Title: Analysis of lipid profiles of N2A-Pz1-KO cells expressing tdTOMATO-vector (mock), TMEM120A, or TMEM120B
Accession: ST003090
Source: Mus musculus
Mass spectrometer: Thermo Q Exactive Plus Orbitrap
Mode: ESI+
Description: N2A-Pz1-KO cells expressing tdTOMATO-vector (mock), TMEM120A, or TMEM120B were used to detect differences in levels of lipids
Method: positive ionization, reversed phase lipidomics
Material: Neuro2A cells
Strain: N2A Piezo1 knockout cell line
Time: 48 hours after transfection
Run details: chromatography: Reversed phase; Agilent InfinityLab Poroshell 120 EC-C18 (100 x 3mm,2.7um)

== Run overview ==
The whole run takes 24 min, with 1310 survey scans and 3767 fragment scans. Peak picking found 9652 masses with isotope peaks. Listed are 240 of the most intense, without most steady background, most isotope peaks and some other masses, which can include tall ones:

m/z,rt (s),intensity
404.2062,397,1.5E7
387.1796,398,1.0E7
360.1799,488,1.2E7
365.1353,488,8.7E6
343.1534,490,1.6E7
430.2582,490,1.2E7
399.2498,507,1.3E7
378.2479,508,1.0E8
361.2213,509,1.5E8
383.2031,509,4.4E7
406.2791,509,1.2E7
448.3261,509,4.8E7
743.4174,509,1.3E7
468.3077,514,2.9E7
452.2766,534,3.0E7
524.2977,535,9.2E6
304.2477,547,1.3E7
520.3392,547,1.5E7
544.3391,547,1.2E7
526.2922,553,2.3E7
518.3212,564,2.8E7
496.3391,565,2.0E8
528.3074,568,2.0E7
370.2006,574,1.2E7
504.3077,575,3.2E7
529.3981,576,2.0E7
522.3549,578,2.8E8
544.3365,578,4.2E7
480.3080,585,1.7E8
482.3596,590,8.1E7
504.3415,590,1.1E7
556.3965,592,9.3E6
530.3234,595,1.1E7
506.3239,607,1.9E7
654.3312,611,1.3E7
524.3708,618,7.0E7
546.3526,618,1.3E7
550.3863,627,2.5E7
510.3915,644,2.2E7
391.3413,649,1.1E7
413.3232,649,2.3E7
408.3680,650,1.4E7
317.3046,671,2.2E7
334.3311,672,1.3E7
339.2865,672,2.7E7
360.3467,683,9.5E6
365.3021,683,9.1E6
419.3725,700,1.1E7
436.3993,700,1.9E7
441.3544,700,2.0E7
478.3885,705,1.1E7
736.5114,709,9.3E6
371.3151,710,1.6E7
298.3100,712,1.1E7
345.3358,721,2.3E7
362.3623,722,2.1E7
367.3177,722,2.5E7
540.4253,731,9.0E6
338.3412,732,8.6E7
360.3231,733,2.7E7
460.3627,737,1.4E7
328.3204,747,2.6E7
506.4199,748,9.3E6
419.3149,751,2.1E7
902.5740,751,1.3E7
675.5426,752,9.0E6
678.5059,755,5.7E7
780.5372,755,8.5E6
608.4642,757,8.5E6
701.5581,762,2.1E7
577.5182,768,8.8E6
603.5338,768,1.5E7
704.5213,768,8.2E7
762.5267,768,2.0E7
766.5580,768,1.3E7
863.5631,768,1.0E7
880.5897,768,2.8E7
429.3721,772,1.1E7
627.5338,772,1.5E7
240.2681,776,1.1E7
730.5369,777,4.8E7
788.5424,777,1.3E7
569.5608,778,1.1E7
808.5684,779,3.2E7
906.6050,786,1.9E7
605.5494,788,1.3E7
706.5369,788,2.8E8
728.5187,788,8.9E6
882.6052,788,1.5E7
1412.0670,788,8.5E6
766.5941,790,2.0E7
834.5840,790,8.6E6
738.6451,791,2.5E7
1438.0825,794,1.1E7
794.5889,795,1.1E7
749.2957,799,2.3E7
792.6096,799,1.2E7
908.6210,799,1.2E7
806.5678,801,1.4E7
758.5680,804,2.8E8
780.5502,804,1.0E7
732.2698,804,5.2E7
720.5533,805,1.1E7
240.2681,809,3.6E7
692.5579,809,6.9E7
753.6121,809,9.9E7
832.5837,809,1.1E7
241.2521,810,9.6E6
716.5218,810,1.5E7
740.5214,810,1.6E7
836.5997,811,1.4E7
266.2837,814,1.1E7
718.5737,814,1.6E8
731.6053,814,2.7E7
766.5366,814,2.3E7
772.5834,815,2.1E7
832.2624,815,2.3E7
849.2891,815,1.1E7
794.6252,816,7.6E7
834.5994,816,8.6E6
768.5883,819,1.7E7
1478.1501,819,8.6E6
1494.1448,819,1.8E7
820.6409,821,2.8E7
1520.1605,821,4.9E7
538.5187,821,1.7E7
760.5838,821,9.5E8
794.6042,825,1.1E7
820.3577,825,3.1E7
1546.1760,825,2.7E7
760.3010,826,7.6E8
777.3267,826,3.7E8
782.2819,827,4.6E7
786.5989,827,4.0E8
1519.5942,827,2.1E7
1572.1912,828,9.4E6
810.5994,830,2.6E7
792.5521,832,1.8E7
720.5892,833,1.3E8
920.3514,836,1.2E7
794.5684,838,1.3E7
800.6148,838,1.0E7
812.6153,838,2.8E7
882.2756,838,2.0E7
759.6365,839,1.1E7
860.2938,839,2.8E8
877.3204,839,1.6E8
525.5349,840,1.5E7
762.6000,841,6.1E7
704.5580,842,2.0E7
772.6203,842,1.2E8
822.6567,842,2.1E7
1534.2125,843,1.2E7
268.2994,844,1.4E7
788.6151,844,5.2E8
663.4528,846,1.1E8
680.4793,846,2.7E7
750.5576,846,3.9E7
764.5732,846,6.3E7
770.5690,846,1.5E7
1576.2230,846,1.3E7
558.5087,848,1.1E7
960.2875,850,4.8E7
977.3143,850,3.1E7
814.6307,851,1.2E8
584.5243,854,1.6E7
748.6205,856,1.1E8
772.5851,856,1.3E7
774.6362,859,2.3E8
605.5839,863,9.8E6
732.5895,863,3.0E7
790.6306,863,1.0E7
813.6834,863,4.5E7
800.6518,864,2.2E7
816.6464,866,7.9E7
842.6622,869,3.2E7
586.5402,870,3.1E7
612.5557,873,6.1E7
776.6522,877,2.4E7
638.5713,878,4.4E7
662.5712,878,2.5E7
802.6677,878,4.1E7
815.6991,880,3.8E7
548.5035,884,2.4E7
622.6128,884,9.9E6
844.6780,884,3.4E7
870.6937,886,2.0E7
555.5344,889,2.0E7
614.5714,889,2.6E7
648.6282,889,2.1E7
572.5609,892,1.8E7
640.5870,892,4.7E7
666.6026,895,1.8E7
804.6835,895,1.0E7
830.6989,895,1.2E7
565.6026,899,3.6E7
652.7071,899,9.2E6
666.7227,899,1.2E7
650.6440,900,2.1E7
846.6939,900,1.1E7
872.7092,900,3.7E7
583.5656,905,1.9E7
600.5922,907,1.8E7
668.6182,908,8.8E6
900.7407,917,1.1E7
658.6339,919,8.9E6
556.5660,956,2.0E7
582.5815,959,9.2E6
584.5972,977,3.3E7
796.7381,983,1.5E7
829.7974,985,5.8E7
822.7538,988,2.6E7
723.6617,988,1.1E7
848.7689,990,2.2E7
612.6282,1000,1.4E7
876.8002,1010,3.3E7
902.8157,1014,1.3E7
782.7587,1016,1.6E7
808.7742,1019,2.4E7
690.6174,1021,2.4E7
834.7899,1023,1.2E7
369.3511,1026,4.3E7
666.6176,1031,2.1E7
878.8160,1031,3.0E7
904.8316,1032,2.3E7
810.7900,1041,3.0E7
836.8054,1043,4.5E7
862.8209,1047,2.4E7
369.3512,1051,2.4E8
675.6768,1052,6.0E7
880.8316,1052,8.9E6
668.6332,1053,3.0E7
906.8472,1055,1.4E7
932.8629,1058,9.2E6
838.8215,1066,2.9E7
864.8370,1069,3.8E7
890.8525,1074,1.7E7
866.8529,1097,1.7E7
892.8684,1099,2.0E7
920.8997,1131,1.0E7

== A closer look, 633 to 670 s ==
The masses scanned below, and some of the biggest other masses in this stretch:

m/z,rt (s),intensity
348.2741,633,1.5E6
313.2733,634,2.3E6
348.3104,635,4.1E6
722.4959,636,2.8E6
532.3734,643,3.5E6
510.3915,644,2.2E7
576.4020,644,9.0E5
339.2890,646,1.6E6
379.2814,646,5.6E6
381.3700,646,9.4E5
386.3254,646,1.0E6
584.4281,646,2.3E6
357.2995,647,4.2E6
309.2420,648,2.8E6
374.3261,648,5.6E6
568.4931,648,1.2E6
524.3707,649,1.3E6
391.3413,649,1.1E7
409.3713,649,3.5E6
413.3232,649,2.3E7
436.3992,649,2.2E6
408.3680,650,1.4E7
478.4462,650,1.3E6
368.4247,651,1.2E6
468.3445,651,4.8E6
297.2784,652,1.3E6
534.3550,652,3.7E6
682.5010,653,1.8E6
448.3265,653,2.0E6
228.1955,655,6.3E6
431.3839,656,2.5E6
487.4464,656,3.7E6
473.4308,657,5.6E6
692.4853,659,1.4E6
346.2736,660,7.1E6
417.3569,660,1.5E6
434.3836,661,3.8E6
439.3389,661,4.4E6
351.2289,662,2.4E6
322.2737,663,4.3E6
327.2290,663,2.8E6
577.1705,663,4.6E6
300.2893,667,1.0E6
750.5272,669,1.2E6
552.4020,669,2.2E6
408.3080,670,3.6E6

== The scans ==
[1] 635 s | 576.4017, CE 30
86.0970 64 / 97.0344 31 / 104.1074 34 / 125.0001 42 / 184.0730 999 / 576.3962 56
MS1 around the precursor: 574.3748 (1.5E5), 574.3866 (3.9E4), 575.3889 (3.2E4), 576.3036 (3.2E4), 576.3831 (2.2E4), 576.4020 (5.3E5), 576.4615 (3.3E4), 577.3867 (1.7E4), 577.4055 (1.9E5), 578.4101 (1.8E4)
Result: Lipid: LPC 22:2 (C30H58NO7P, [M+H]+).
Assigned peaks:
- 184.0730 C5H15NO4P+
- 125.0001 C2H6O4P+
- 86.0970 C5H12N+

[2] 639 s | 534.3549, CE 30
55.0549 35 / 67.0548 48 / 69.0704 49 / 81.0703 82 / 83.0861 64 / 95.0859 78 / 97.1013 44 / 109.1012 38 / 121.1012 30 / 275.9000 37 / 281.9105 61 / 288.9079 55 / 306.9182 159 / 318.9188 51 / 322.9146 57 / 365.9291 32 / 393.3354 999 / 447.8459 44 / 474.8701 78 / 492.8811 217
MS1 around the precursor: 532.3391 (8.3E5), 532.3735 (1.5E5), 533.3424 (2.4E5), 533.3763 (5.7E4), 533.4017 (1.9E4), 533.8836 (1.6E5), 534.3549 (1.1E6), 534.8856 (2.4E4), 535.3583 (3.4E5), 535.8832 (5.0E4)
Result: LPE 22:2, C27H52NO7P, [M+H]+; lysophosphatidylethanolamine by its class-specific fragments. Double-bond position and branching are not determined.
Assigned peaks:
- 97.1013 C7H13+
- 95.0859 C7H11+
- 83.0861 C6H11+
- 81.0703 C6H9+
- 69.0704 C5H9+
- 67.0548 C5H7+

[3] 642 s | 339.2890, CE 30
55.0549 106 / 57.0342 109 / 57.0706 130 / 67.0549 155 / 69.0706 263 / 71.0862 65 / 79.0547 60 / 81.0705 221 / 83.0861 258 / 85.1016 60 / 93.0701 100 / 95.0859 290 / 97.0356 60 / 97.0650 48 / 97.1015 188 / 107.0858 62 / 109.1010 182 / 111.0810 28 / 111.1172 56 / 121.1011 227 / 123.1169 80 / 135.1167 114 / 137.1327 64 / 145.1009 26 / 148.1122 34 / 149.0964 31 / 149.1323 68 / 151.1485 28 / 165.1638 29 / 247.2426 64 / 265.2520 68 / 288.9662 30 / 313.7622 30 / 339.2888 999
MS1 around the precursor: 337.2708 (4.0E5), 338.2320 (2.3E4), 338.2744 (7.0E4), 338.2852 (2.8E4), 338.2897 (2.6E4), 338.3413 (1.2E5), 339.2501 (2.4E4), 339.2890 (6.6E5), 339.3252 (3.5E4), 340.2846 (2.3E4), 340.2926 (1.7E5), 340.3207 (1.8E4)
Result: Composition C21H39O3+; not identified further. Likely class: Glycerolipids.
Assigned peaks:
- 339.2888 precursor
- 247.2426 C18H31+ loss of C3H8O3
- 165.1638 C12H21+ loss of C9H18O3
- 151.1485 C11H19+ loss of C10H20O3
- 149.1323 C11H17+ loss of C10H22O3
- 149.0964 C10H13O+
- 145.1009 C11H13+
- 137.1327 C10H17+
- 135.1167 C10H15+
- 123.1169 C9H15+
- 121.1011 C9H13+
- 111.1172 C8H15+
- 111.0810 C7H11O+
- 109.1010 C8H13+
- 107.0858 C8H11+
- 97.1015 C7H13+
- 97.0650 C6H9O+
- 95.0859 C7H11+
- 93.0701 C7H9+
- 85.1016 C6H13+
- 83.0861 C6H11+
- 81.0705 C6H9+
- 79.0547 C6H7+
- 71.0862 C5H11+
- 69.0706 C5H9+
- 67.0549 C5H7+
- 57.0706 C4H9+
- 57.0342 C3H5O+
- 55.0549 C4H7+

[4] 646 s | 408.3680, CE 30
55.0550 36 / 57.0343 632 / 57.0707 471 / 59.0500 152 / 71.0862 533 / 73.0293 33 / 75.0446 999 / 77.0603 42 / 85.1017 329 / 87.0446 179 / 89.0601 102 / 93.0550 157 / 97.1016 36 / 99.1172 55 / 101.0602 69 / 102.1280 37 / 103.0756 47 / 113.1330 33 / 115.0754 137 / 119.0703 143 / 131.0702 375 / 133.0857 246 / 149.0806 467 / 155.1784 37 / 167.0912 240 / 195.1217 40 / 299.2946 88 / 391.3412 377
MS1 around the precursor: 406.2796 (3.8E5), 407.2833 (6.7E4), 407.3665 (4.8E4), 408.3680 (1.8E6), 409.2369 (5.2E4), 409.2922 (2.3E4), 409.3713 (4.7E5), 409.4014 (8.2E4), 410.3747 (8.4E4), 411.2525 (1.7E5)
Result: Likely formula C22H46O5 ([M+NH4]+, ion C22H50NO5+).
Assigned peaks:
- 299.2946 C19H39O2+
- 167.0912 C6H15O5+
- 149.0806 C6H13O4+
- 131.0702 C6H11O3+
- 119.0703 C5H11O3+
- 115.0754 C6H11O2+
- 103.0756 C5H11O2+
- 101.0602 C5H9O2+
- 99.1172 C7H15+
- 93.0550 C3H9O3+
- 87.0446 C4H7O2+
- 85.1017 C6H13+
- 77.0603 C3H9O2+
- 75.0446 C3H7O2+
- 71.0862 C5H11+
- 59.0500 C3H7O+
- 57.0707 C4H9+
- 57.0343 C3H5O+
Possible structures for C22H46O5 [M+NH4]+ (probability):
- 3-(3-hexadecoxy-2-hydroxypropoxy)propane-1,2-diol, CCCCCCCCCCCCCCCCOCC(O)COCC(O)CO (0.43)
- CC(C)CCCC(C)CCCC(C)CCCOCC(O)COCC(O)CO (0.17)
- not listed (0.40)

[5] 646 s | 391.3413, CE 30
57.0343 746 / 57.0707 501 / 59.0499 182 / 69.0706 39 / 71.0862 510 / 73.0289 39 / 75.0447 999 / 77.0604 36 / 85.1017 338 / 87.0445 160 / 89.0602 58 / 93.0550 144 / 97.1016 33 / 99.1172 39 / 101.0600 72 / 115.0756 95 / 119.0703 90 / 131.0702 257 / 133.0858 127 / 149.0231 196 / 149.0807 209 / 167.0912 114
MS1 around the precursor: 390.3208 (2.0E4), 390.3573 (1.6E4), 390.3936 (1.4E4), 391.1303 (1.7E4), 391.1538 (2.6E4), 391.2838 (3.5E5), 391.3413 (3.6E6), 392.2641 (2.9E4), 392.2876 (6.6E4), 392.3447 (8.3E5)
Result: Appears at about the same time as scan 4, and the two masses fit one molecule, C22H46O5, as [M+NH4]+ there and [M+H]+ here. [M+H]+ of C22H46O5; a weak lead is 3-(3-hexadecoxy-2-hydroxypropoxy)propane-1,2-diol, CCCCCCCCCCCCCCCCOCC(O)COCC(O)CO or something close to it.
Assigned peaks:
- 167.0912 C6H15O5+
- 149.0807 C6H13O4+
- 131.0702 C6H11O3+
- 119.0703 C5H11O3+
- 115.0756 C6H11O2+
- 101.0600 C5H9O2+
- 93.0550 C3H9O3+
- 87.0445 C4H7O2+
- 85.1017 C6H13+
- 75.0447 C3H7O2+
- 71.0862 C5H11+
- 59.0499 C3H7O+
- 57.0707 C4H9+
- 57.0343 C3H5O+
Possible structures for C22H46O5 [M+H]+ (probability):
- 3-(3-hexadecoxy-2-hydroxypropoxy)propane-1,2-diol, CCCCCCCCCCCCCCCCOCC(O)COCC(O)CO (0.22)
- CC(C)CCCC(C)CCCC(C)CCCOCC(O)COCC(O)CO (0.14)
- not listed (0.64)

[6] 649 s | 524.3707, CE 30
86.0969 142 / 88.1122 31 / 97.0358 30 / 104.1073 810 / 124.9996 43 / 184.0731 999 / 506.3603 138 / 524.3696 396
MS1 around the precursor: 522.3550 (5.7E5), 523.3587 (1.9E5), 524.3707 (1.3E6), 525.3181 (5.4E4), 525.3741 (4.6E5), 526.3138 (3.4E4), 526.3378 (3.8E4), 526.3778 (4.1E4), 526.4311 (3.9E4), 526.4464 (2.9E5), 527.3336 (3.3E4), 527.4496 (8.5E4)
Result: Level 3: LPC 18:0 | C26H54NO7P | [M+H]+.
Assigned peaks:
- 524.3696 precursor
- 184.0731 C5H15NO4P+
- 124.9996 C2H6O4P+
- 104.1073 C5H14NO+
- 86.0969 C5H12N+

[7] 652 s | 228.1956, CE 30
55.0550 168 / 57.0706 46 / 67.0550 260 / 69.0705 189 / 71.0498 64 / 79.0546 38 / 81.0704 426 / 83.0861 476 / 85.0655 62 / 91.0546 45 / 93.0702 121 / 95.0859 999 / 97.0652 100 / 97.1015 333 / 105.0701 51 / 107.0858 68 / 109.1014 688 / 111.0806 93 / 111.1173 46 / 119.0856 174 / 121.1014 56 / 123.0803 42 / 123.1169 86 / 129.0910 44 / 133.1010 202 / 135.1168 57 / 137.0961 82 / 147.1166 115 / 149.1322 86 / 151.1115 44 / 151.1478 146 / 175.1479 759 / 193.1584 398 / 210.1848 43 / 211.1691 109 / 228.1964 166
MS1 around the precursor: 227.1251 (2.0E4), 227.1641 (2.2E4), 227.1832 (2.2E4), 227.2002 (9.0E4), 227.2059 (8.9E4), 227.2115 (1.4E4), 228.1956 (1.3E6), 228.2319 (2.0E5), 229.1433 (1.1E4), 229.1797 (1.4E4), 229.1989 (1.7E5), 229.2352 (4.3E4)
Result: Composition C13H26NO2+; not identified further.
Assigned peaks:
- 228.1964 precursor
- 211.1691 C13H23O2+ loss of NH3
- 210.1848 C13H24NO+ loss of H2O
- 193.1584 C13H21O+ loss of H2O + NH3
- 175.1479 C13H19+ loss of 2 H2O + NH3
- 151.1478 C11H19+ loss of C2H7NO2
- 151.1115 C10H15O+
- 149.1322 C11H17+
- 147.1166 C11H15+
- 135.1168 C10H15+
- 133.1010 C10H13+
- 129.0910 C7H13O2+ loss of C6H13N
- 123.1169 C9H15+ loss of C4H11NO2
- 123.0803 C8H11O+
- 121.1014 C9H13+
- 119.0856 C9H11+
- 111.1173 C8H15+ loss of C5H11NO2
- 111.0806 C7H11O+ loss of C6H15NO
- 109.1014 C8H13+ loss of C5H13NO2
- 107.0858 C8H11+
- 105.0701 C8H9+
- 97.1015 C7H13+ loss of C6H13NO2
- 97.0652 C6H9O+ loss of C7H17NO
- 95.0859 C7H11+ loss of C6H15NO2
- 93.0702 C7H9+
- 91.0546 C7H7+
- 85.0655 C5H9O+ loss of C8H17NO
- 83.0861 C6H11+ loss of C7H15NO2
- 81.0704 C6H9+ loss of C7H17NO2
- 71.0498 C4H7O+ loss of C9H19NO
- 69.0705 C5H9+ loss of C8H17NO2
- 67.0550 C5H7+ loss of C8H19NO2
- 57.0706 C4H9+ loss of C9H17NO2
- 55.0550 C4H7+ loss of C9H19NO2

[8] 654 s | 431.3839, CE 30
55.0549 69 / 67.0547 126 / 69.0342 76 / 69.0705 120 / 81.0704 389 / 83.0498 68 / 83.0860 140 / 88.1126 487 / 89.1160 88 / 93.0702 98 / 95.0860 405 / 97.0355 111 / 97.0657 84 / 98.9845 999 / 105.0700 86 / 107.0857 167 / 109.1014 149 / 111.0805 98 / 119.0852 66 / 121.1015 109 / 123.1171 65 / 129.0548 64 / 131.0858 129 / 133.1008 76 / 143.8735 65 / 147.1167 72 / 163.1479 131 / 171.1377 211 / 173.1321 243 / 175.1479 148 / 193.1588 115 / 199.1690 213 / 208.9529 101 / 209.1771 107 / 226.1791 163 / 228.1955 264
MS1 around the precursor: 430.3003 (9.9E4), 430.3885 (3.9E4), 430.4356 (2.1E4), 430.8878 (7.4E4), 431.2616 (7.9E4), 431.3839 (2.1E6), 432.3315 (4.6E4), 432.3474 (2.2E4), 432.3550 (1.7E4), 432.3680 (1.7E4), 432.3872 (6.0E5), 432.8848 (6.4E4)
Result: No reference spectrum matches. No confident formula. Fragments with one fitting formula: 131.0858 C10H11+, 129.0548 C6H9O3+, 123.1171 C9H15+, 121.1015 C9H13+, 111.0805 C7H11O+, 109.1014 C8H13+, 107.0857 C8H11+, 105.0700 C8H9+, 95.0860 C7H11+, 93.0702 C7H9+, 88.1126 C5H14N+, 83.0860 C6H11+, 83.0498 C5H7O+, 81.0704 C6H9+, 69.0705 C5H9+, 67.0547 C5H7+.

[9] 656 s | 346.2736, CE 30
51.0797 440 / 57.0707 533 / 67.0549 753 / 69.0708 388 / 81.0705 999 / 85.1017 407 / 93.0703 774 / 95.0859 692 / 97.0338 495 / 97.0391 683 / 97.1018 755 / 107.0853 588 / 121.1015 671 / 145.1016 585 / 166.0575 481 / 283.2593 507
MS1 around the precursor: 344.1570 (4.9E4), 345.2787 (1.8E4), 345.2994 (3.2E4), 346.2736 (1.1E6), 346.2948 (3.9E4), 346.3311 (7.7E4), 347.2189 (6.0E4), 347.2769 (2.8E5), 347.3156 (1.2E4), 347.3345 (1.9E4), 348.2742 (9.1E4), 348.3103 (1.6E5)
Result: Composition C22H36NO2+; not identified further.
Assigned peaks:
- 145.1016 C11H13+
- 121.1015 C9H13+
- 107.0853 C8H11+
- 97.1018 C7H13+
- 95.0859 C7H11+
- 93.0703 C7H9+
- 85.1017 C6H13+
- 81.0705 C6H9+
- 69.0708 C5H9+
- 67.0549 C5H7+
- 57.0707 C4H9+

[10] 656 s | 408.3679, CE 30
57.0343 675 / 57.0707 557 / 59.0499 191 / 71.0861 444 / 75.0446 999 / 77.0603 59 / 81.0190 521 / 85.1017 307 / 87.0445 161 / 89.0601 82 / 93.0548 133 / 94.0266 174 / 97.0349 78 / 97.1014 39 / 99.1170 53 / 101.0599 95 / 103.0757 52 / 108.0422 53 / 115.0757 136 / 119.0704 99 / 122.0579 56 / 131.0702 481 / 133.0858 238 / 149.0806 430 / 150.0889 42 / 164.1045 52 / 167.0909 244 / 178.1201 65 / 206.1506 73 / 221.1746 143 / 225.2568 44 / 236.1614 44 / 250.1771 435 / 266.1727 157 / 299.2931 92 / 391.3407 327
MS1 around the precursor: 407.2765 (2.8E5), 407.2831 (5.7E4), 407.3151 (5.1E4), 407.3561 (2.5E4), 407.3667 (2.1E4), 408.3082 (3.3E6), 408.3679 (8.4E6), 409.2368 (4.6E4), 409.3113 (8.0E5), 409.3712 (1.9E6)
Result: Comes out with scan 5, and together they fit one molecule, C22H46O5, as [M+H]+ there and [M+NH4]+ here. [M+NH4]+ of C22H46O5; a weak lead is 3-(3-hexadecoxy-2-hydroxypropoxy)propane-1,2-diol, CCCCCCCCCCCCCCCCOCC(O)COCC(O)CO or something close to it. Likely class: Glycerolipids.
Assigned peaks:
- 221.1746 C11H25O4+ loss of C11H25NO
- 167.0909 C6H15O5+
- 149.0806 C6H13O4+
- 131.0702 C6H11O3+
- 119.0704 C5H11O3+
- 115.0757 C6H11O2+
- 103.0757 C5H11O2+
- 101.0599 C5H9O2+
- 99.1170 C7H15+
- 93.0548 C3H9O3+
- 87.0445 C4H7O2+
- 85.1017 C6H13+
- 77.0603 C3H9O2+
- 75.0446 C3H7O2+
- 71.0861 C5H11+
- 59.0499 C3H7O+
- 57.0707 C4H9+
- 57.0343 C3H5O+
Possible structures for C22H46O5 [M+NH4]+ (probability):
- 3-(3-hexadecoxy-2-hydroxypropoxy)propane-1,2-diol, CCCCCCCCCCCCCCCCOCC(O)COCC(O)CO (0.43)
- CC(C)CCCC(C)CCCC(C)CCCOCC(O)COCC(O)CO (0.17)
- not listed (0.40)

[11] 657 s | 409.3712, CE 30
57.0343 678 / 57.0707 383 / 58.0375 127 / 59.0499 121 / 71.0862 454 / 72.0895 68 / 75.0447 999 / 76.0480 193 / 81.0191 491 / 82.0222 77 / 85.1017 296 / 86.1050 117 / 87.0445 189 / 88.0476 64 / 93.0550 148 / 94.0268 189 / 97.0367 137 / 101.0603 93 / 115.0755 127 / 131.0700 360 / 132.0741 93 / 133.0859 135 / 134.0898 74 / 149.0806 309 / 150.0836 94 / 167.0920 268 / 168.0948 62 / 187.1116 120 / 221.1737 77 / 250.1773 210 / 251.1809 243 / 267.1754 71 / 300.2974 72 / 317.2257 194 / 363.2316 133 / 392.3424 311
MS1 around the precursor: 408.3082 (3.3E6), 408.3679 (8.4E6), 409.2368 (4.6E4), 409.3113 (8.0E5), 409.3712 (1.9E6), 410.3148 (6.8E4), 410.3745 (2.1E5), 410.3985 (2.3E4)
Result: [M+NH4]+ of C22H46O5; a weak lead is 3-(3-hexadecoxy-2-hydroxypropoxy)propane-1,2-diol, CCCCCCCCCCCCCCCCOCC(O)COCC(O)CO or something close to it. The selected precursor is its M+1 isotope peak.

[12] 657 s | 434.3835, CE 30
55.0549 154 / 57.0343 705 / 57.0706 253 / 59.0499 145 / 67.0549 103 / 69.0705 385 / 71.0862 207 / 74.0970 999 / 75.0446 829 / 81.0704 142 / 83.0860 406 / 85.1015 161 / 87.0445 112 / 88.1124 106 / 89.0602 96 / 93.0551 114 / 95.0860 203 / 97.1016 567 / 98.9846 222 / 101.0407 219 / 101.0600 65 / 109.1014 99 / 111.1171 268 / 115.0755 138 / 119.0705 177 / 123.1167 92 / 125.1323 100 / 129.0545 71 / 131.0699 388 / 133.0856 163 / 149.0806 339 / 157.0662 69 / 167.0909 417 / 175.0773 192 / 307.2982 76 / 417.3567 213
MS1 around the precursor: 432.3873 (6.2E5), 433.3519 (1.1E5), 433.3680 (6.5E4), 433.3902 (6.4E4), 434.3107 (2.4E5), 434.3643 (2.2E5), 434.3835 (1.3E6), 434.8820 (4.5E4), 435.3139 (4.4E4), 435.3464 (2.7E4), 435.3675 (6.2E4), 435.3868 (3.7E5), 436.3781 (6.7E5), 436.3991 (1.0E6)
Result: Composition C24H52NO5+; not identified further.
Assigned peaks:
- 167.0909 C6H15O5+
- 149.0806 C6H13O4+
- 131.0699 C6H11O3+
- 129.0545 C6H9O3+
- 125.1323 C9H17+
- 123.1167 C9H15+
- 119.0705 C5H11O3+
- 115.0755 C6H11O2+
- 111.1171 C8H15+
- 109.1014 C8H13+
- 101.0600 C5H9O2+
- 97.1016 C7H13+
- 95.0860 C7H11+
- 93.0551 C3H9O3+
- 87.0445 C4H7O2+
- 85.1015 C6H13+
- 83.0860 C6H11+
- 81.0704 C6H9+
- 75.0446 C3H7O2+
- 71.0862 C5H11+
- 69.0705 C5H9+
- 67.0549 C5H7+
- 59.0499 C3H7O+
- 57.0706 C4H9+
- 57.0343 C3H5O+
- 55.0549 C4H7+

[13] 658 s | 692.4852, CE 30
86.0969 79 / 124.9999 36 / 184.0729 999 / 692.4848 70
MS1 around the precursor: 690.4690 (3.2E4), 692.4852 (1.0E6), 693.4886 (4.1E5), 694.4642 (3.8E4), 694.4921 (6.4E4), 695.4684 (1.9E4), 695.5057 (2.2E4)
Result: Composition C36H71NO9P+; not identified further.
Assigned peaks:
- 692.4848 precursor
- 184.0729 C5H15NO4P+
- 86.0969 C5H12N+

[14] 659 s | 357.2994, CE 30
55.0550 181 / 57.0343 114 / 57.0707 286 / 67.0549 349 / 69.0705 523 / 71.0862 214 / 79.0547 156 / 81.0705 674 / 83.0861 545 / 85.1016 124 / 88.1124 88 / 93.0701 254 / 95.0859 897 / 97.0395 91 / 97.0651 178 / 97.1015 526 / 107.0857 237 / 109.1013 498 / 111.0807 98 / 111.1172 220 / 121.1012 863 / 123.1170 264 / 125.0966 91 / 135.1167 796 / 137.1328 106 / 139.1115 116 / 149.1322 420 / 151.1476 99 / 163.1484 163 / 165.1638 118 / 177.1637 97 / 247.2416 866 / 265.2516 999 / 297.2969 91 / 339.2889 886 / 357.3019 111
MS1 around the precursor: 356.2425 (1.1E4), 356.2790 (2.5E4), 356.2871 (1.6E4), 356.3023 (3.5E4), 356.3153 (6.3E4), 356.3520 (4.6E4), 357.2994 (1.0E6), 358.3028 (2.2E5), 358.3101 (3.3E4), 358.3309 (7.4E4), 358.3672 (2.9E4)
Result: [M+H]+ of MG 18:1, C21H40O4; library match, given at the level the spectrum supports.
Assigned peaks:
- 357.3019 precursor
- 177.1637 C13H21+
- 165.1638 C12H21+ loss of C9H20O4
- 163.1484 C12H19+
- 151.1476 C11H19+
- 149.1322 C11H17+
- 139.1115 C9H15O+
- 137.1328 C10H17+
- 135.1167 C10H15+
- 125.0966 C8H13O+
- 123.1170 C9H15+
- 121.1012 C9H13+
- 111.1172 C8H15+
- 111.0807 C7H11O+
- 109.1013 C8H13+
- 107.0857 C8H11+
- 97.1015 C7H13+
- 97.0651 C6H9O+
- 95.0859 C7H11+
- 93.0701 C7H9+
- 85.1016 C6H13+
- 83.0861 C6H11+
- 81.0705 C6H9+
- 79.0547 C6H7+
- 71.0862 C5H11+
- 69.0705 C5H9+
- 67.0549 C5H7+
- 57.0707 C4H9+
- 57.0343 C3H5O+
- 55.0550 C4H7+

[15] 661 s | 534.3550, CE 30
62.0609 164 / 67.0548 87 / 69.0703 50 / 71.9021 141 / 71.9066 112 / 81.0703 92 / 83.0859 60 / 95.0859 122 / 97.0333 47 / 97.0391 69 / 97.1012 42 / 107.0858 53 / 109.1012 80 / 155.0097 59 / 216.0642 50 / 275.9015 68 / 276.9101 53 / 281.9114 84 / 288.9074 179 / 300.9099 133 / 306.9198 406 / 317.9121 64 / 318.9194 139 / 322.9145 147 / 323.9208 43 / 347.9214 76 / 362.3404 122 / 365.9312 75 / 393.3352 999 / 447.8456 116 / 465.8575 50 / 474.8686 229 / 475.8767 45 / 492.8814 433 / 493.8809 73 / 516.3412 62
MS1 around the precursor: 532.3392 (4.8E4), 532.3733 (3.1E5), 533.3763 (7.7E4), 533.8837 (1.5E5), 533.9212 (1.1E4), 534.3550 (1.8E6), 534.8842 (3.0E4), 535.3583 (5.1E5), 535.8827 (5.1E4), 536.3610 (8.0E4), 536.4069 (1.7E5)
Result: LPE 22:2, C27H52NO7P, [M+H]+; lysophosphatidylethanolamine by its class-specific fragments.
Assigned peaks:
- 216.0642 C5H15NO6P+
- 109.1012 C8H13+
- 107.0858 C8H11+
- 97.1012 C7H13+
- 95.0859 C7H11+
- 83.0859 C6H11+
- 81.0703 C6H9+
- 69.0703 C5H9+
- 67.0548 C5H7+
- 62.0609 C2H8NO+

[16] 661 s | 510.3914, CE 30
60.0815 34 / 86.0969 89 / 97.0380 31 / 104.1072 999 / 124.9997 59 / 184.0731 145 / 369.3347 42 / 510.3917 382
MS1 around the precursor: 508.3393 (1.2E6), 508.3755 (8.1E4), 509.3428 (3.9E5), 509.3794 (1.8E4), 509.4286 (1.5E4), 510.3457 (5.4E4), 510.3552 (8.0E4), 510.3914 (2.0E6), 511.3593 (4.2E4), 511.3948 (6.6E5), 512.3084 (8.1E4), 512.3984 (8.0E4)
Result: LPC O-18:0, C26H56NO6P, [M+H]+ (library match).
Assigned peaks:
- 510.3917 precursor
- 184.0731 C5H15NO4P+
- 124.9997 C2H6O4P+
- 104.1072 C5H14NO+
- 86.0969 C5H12N+
- 60.0815 C3H10N+

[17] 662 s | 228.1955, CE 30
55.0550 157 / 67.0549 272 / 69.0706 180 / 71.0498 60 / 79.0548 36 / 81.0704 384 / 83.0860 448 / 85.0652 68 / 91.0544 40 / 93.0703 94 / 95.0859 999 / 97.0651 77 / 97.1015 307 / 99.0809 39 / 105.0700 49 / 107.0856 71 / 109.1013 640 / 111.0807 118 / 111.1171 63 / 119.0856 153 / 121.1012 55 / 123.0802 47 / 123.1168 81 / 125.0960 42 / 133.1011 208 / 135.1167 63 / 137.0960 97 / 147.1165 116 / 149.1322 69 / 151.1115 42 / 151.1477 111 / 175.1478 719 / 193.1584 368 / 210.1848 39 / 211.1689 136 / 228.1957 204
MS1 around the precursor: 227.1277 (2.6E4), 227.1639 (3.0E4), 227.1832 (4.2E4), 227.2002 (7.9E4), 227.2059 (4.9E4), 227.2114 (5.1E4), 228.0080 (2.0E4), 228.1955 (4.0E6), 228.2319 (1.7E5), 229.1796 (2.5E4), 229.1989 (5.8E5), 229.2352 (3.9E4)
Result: Composition C13H26NO2+; not identified further.
Assigned peaks:
- 228.1957 precursor
- 211.1689 C13H23O2+ loss of NH3
- 193.1584 C13H21O+ loss of H2O + NH3
- 175.1478 C13H19+ loss of 2 H2O + NH3
- 151.1477 C11H19+ loss of C2H7NO2
- 151.1115 C10H15O+
- 149.1322 C11H17+
- 147.1165 C11H15+
- 135.1167 C10H15+
- 133.1011 C10H13+
- 125.0960 C8H13O+ loss of C5H13NO
- 123.1168 C9H15+ loss of C4H11NO2
- 123.0802 C8H11O+
- 121.1012 C9H13+
- 119.0856 C9H11+
- 111.1171 C8H15+ loss of C5H11NO2
- 111.0807 C7H11O+ loss of C6H15NO
- 109.1013 C8H13+ loss of C5H13NO2
- 107.0856 C8H11+
- 105.0700 C8H9+
- 97.1015 C7H13+ loss of C6H13NO2
- 97.0651 C6H9O+ loss of C7H17NO
- 95.0859 C7H11+ loss of C6H15NO2
- 93.0703 C7H9+
- 85.0652 C5H9O+ loss of C8H17NO
- 83.0860 C6H11+ loss of C7H15NO2
- 81.0704 C6H9+ loss of C7H17NO2
- 71.0498 C4H7O+ loss of C9H19NO
- 69.0706 C5H9+ loss of C8H17NO2
- 67.0549 C5H7+ loss of C8H19NO2
- 55.0550 C4H7+ loss of C9H19NO2

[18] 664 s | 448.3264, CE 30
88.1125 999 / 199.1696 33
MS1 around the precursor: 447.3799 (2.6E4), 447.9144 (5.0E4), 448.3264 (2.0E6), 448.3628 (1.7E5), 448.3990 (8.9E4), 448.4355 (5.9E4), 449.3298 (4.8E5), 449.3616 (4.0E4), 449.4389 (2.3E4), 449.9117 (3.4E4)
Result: The ion is best explained as C23H46NO7+.

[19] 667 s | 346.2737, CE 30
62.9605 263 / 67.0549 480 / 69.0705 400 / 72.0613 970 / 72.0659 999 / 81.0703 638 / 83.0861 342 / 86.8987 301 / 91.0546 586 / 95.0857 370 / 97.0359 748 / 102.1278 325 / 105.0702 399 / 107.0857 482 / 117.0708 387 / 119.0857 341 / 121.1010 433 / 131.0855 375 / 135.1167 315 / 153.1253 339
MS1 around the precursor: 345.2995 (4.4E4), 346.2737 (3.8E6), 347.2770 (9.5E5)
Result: Ion formula probably C22H36NO2+.
Assigned peaks:
- 135.1167 C10H15+
- 131.0855 C10H11+
- 121.1010 C9H13+
- 119.0857 C9H11+
- 117.0708 C9H9+
- 107.0857 C8H11+
- 105.0702 C8H9+
- 102.1278 C6H16N+
- 95.0857 C7H11+
- 91.0546 C7H7+
- 83.0861 C6H11+
- 81.0703 C6H9+
- 69.0705 C5H9+
- 67.0549 C5H7+

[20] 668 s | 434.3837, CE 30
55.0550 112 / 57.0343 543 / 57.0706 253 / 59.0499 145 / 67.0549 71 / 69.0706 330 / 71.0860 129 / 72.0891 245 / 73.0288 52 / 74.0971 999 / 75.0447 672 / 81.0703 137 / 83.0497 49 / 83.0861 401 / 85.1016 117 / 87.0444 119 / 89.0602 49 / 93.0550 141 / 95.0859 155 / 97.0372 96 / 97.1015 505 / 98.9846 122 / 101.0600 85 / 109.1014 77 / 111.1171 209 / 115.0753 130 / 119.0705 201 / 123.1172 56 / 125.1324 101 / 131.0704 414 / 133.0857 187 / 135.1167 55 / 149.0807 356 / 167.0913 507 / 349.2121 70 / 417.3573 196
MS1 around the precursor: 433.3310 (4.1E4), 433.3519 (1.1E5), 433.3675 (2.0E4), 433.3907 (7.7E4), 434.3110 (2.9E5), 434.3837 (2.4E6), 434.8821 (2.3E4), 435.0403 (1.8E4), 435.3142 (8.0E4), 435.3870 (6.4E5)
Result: Composition C24H52NO5+; not identified further. Likely class: Glycerolipids.
Assigned peaks:
- 167.0913 C6H15O5+
- 149.0807 C6H13O4+
- 135.1167 C10H15+
- 131.0704 C6H11O3+
- 125.1324 C9H17+
- 123.1172 C9H15+
- 119.0705 C5H11O3+
- 115.0753 C6H11O2+
- 111.1171 C8H15+
- 109.1014 C8H13+
- 101.0600 C5H9O2+
- 97.1015 C7H13+
- 95.0859 C7H11+
- 93.0550 C3H9O3+
- 87.0444 C4H7O2+
- 85.1016 C6H13+
- 83.0861 C6H11+
- 83.0497 C5H7O+
- 81.0703 C6H9+
- 75.0447 C3H7O2+
- 73.0288 C3H5O2+
- 71.0860 C5H11+
- 69.0706 C5H9+
- 67.0549 C5H7+
- 59.0499 C3H7O+
- 57.0706 C4H9+
- 57.0343 C3H5O+
- 55.0550 C4H7+

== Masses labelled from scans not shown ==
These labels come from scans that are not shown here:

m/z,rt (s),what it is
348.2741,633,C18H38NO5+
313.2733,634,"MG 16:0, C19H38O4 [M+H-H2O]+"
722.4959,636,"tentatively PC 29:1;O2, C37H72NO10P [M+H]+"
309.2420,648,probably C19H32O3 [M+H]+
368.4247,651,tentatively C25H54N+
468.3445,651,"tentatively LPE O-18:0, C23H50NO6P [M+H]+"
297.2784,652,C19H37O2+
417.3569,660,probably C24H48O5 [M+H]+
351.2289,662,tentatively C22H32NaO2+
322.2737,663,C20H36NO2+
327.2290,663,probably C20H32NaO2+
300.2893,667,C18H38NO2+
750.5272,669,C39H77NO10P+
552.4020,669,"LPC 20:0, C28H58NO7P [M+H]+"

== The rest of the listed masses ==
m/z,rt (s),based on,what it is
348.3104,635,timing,probably [M+NH4]+ of the molecule that gives 313.2733 (MG 16:0)
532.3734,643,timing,probably [M+Na]+ of the molecule that gives 510.3915 (putatively LPC O-18:0)
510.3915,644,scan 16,"putatively LPC O-18:0, C26H56NO6P [M+H]+"
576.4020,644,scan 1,"LPC 22:2, C30H58NO7P [M+H]+"
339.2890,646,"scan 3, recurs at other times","C21H39O3+ (perhaps background, or a peak's tail)"
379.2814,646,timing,probably [M+Na]+ of the molecule that gives 357.2995 (putatively MG 18:1)
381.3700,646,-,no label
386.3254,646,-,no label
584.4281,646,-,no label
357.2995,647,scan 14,"putatively MG 18:1, C21H40O4 [M+H]+"
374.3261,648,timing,probably [M+NH4]+ of the molecule that gives 357.2995 (putatively MG 18:1)
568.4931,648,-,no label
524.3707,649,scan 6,"LPC 18:0, C26H54NO7P [M+H]+"
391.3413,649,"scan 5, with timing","probably [M+H]+ of the molecule that gives 408.3680 (C22H46O5), usually a lab contaminant"
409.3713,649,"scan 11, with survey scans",probably an isotope peak of 408.3680
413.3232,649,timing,"probably [M+Na]+ of the molecule that gives 408.3680 (C22H46O5), usually a lab contaminant"
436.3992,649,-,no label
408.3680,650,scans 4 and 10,"tentatively 3-(3-hexadecoxy-2-hydroxypropoxy)propane-1,2-diol or an isomer, C22H46O5 [M+NH4]+, usually a lab contaminant"
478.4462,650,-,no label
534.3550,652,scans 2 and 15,"LPE 22:2, C27H52NO7P [M+H]+"
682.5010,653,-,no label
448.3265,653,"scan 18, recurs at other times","C23H46NO7+ (perhaps background, or a peak's tail)"
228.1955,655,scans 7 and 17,C13H26NO2+
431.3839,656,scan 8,no label
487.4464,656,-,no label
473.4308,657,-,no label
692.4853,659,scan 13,C36H71NO9P+
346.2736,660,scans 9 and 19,C22H36NO2+
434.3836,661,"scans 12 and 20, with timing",probably [M+NH4]+ of the molecule that gives 417.3569 (C24H48O5)
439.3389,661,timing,probably [M+Na]+ of the molecule that gives 417.3569 (C24H48O5)
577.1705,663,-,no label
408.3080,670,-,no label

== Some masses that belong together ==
- At 634 s, 2 masses probably come from one molecule, MG 16:0 (C19H38O4): 313.2733 [M+H-H2O]+ and 348.3104 [M+NH4]+.
- At 644 s, 2 masses probably come from one molecule, putatively LPC O-18:0 (C26H56NO6P): 510.3915 [M+H]+ and 532.3734 [M+Na]+.
- At 647 s, 3 masses probably come from one molecule, putatively MG 18:1 (C21H40O4): 357.2995 [M+H]+, 379.2814 [M+Na]+ and 374.3261 [M+NH4]+.
- At 650 s, 3 masses probably come from one molecule, tentatively 3-(3-hexadecoxy-2-hydroxypropoxy)propane-1,2-diol or an isomer (C22H46O5), usually a lab contaminant: 408.3680 [M+NH4]+, 391.3413 [M+H]+ and 413.3232 [M+Na]+.
- At 660 s, 3 masses probably come from one molecule, C24H48O5: 417.3569 [M+H]+, 439.3389 [M+Na]+ and 434.3836 [M+NH4]+.